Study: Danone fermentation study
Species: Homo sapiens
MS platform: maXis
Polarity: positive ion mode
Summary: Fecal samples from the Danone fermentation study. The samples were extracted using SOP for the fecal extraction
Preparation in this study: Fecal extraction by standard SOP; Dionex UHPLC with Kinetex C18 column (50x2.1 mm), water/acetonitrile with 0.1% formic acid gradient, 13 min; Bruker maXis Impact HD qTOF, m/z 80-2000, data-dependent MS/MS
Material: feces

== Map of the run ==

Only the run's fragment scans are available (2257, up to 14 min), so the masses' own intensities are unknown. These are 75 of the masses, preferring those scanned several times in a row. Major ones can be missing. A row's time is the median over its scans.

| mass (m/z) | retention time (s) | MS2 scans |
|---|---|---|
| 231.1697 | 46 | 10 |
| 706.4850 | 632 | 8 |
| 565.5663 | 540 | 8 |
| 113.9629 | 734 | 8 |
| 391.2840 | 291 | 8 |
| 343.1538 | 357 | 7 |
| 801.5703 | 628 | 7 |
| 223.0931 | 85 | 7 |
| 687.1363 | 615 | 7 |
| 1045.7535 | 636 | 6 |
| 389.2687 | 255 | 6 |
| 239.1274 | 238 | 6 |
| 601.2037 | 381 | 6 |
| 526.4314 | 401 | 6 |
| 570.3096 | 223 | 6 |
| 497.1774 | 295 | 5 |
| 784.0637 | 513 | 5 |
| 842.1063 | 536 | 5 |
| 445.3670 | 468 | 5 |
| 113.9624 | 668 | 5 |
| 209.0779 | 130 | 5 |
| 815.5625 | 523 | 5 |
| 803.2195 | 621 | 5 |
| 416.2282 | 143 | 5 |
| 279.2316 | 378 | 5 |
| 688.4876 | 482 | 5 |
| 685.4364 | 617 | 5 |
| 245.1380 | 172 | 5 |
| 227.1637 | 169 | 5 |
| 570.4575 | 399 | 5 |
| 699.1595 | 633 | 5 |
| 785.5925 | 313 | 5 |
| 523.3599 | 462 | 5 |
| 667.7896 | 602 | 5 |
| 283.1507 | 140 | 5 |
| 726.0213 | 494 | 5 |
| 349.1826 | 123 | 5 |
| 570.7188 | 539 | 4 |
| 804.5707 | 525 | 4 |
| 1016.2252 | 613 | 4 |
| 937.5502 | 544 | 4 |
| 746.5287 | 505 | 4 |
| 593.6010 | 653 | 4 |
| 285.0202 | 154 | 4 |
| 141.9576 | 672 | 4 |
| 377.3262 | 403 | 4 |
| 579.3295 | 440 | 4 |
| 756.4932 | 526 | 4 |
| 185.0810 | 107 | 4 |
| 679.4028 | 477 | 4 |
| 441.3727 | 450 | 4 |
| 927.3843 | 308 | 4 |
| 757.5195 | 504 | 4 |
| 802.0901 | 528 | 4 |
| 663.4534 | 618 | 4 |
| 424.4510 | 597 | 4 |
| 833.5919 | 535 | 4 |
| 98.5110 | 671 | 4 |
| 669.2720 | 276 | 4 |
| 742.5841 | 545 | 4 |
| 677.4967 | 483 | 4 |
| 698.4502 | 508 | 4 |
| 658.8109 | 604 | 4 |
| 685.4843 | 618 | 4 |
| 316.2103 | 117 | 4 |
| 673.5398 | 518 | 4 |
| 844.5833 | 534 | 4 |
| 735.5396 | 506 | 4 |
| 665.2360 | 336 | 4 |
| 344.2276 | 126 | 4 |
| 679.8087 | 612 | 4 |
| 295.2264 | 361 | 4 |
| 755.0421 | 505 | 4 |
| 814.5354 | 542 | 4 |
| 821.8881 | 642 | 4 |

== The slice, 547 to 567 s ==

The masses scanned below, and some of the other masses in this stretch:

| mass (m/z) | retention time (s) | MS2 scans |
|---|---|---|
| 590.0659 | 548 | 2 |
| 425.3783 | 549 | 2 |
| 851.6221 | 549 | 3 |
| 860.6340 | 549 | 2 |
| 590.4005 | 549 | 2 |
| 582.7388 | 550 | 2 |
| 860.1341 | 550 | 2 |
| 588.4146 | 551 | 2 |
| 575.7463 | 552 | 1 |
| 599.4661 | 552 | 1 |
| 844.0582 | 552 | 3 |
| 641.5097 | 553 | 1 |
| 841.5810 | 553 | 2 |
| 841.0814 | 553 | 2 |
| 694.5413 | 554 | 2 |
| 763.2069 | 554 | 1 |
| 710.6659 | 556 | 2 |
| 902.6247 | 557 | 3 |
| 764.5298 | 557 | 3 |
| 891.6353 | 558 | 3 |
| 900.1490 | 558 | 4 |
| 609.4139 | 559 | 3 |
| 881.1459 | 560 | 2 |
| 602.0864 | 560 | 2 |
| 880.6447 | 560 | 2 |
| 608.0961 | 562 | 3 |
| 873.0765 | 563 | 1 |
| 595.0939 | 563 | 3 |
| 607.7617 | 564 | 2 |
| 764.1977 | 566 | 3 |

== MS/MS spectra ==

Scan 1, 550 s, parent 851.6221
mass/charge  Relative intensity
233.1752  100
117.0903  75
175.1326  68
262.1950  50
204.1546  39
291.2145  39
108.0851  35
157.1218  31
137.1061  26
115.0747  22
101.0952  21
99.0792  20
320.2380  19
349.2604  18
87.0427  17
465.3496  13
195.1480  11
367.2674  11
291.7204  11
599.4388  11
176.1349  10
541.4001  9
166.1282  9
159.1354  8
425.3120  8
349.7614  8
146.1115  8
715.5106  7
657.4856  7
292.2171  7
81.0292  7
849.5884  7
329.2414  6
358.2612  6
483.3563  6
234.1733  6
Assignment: Small ions: 157.1218 C9H17O2+, 137.1061 C8H13N2+, 117.0903 C6H13O2+, 115.0747 C6H11O2+, 87.0427 C4H7O2+. No formula scored well. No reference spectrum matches.

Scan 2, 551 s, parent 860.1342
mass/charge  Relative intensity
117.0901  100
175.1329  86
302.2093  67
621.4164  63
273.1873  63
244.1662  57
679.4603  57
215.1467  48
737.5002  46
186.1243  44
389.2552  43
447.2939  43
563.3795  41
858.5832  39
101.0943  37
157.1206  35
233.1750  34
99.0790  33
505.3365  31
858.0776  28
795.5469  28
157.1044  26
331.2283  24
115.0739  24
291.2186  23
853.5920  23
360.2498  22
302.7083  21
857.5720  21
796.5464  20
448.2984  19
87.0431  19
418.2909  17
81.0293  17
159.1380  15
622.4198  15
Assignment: Small ions: 117.0901 C6H13O2+, 87.0431 C4H7O2+. No formula scored well. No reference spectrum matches.

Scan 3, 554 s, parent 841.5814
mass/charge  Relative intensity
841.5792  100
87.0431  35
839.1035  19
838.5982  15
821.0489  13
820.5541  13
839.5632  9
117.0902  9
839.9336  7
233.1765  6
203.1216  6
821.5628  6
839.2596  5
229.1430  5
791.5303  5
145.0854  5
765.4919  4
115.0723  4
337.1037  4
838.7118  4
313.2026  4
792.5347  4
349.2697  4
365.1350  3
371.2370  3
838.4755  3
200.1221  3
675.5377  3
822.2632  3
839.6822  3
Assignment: Small ions: 145.0854 C7H13O3+, 117.0902 C6H13O2+, 87.0431 C4H7O2+. No formula scored well. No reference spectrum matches.

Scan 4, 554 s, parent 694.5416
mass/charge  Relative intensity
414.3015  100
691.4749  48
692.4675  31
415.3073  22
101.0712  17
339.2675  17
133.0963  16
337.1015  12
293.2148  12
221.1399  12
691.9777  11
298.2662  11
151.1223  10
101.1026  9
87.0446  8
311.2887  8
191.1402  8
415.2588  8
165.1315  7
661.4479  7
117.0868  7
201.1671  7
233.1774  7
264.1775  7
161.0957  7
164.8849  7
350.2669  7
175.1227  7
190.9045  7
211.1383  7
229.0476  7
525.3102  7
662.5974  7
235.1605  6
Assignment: Best ion formula, uncertain: C44H72NO5+. This scan alone may not settle the call.

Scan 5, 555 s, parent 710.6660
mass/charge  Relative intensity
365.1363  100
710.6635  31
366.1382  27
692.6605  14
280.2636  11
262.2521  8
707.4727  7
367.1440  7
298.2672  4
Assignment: Best ion formula, uncertain: C44H88NO5+. This scan alone may not settle the call.

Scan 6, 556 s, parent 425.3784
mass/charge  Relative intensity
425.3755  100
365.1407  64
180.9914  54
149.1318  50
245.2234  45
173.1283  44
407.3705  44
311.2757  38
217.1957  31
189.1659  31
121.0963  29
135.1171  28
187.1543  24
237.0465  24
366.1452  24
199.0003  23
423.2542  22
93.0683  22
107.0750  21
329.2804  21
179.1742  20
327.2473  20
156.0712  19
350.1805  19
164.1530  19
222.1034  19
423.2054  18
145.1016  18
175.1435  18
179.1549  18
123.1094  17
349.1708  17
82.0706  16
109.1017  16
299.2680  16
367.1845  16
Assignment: Best ion formula, uncertain: C30H49O+. Much of the strong signal is not assigned to this ion.

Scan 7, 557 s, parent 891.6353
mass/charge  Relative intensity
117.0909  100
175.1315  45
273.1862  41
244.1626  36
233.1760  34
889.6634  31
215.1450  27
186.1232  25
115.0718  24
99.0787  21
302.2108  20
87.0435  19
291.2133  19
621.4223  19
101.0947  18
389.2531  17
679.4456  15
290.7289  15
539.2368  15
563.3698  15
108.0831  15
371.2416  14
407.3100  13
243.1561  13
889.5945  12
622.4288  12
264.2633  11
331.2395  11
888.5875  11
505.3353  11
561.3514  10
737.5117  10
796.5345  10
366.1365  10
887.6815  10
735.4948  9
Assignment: Small ions: 117.0909 C6H13O2+, 87.0435 C4H7O2+. No formula scored well. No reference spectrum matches.

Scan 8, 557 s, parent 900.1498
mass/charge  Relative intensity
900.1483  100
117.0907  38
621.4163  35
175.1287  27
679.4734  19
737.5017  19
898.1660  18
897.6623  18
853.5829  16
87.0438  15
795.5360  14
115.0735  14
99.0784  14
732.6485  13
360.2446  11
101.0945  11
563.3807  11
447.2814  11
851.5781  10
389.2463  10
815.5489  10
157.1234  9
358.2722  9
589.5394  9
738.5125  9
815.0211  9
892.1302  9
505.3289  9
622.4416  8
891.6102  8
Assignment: Small ions: 117.0907 C6H13O2+, 87.0438 C4H7O2+. No formula scored well. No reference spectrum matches.

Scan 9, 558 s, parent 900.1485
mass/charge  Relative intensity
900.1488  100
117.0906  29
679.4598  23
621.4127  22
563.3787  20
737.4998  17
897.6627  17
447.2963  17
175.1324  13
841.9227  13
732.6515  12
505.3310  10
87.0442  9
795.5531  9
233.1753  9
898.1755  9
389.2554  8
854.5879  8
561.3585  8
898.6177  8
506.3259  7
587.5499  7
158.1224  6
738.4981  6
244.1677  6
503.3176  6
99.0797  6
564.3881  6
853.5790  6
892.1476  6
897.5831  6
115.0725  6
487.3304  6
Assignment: Small ions: 117.0906 C6H13O2+, 87.0442 C4H7O2+. No formula scored well. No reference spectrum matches.

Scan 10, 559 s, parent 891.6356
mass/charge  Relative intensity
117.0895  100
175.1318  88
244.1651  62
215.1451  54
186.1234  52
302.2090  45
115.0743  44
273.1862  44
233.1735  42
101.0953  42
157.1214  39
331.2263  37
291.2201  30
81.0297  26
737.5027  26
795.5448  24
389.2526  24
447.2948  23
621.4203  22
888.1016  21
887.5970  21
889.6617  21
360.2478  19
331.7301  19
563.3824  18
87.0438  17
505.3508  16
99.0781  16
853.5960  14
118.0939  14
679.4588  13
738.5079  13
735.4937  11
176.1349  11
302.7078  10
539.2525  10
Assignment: Small ions: 157.1214 C9H17O2+, 87.0438 C4H7O2+. No formula scored well. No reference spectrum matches.

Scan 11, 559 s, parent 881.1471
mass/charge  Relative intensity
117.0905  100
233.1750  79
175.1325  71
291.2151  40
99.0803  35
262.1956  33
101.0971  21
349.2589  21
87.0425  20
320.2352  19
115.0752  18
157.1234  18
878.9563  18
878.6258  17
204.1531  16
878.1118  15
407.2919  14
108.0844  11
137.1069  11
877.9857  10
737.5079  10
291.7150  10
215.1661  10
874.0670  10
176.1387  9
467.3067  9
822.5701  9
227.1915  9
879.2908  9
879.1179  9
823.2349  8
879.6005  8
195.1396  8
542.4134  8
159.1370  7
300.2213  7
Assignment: Small ions: 159.1370 C9H19O2+, 137.1069 C8H13N2+, 117.0905 C6H13O2+, 115.0752 C6H11O2+, 99.0803 C6H11O+. No formula scored well. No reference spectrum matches.

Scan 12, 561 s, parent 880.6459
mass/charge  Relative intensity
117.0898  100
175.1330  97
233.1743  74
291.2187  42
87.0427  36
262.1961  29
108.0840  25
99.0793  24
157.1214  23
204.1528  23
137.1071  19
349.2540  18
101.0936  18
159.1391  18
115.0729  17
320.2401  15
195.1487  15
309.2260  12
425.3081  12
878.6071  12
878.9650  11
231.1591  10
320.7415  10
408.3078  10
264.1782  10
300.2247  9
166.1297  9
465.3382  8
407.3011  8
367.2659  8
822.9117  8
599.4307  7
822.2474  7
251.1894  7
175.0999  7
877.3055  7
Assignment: Small ions: 157.1214 C9H17O2+, 137.1071 C8H13N2+, 87.0427 C4H7O2+. No formula scored well. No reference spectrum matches.

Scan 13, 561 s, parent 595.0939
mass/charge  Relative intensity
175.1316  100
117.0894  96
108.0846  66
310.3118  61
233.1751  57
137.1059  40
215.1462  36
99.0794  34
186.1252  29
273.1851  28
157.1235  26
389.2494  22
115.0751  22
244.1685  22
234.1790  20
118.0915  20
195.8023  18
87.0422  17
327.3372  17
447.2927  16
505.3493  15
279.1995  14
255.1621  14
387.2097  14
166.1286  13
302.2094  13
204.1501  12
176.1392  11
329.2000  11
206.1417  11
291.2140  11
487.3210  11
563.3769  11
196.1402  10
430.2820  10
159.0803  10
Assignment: Small ions: 137.1059 C8H13N2+, 115.0751 C6H11O2+. No formula scored well. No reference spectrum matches.

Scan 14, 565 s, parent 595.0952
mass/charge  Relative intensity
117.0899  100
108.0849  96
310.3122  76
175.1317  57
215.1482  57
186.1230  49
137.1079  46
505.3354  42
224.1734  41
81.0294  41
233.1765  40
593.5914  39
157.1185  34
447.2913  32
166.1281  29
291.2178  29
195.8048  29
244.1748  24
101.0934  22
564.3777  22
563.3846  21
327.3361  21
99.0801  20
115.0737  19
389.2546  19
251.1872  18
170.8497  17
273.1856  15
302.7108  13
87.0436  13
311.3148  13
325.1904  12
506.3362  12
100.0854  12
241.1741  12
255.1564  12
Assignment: Small ions: 100.0854 C4H10N3+, 99.0801 C6H11O+, 87.0436 C4H7O2+. No formula scored well. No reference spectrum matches.

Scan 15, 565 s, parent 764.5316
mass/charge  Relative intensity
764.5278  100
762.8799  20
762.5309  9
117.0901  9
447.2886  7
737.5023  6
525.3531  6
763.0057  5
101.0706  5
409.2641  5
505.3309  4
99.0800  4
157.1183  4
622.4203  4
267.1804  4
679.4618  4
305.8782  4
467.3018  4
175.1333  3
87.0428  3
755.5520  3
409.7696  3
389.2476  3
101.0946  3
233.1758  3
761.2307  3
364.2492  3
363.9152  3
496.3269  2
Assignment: Small ions: 101.0706 C4H9N2O+, 99.0800 C6H11O+, 87.0428 C4H7O2+. No formula scored well. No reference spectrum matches.

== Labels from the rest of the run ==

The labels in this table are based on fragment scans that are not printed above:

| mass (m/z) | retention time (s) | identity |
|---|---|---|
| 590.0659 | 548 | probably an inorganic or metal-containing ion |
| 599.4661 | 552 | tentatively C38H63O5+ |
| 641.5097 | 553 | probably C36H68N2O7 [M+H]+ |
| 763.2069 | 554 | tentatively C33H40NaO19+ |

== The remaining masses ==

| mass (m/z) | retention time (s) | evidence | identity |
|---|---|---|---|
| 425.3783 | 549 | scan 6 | tentatively C30H49O+ (the spectrum may be mixed) |
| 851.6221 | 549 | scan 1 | no label |
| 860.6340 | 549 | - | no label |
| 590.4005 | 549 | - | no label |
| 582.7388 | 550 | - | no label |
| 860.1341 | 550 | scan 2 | no label |
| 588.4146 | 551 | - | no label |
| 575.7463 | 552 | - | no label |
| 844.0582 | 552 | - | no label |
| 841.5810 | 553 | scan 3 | no label |
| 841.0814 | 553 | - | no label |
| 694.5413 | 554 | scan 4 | tentatively C44H72NO5+ |
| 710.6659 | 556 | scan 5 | tentatively C44H88NO5+ |
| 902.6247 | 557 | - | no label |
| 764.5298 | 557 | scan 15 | no label |
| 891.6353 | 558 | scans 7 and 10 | no label |
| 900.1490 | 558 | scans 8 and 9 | no label |
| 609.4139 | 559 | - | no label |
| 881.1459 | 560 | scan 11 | no label |
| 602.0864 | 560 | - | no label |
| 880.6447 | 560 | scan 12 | no label |
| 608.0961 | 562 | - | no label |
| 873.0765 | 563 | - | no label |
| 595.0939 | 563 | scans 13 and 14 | no label |
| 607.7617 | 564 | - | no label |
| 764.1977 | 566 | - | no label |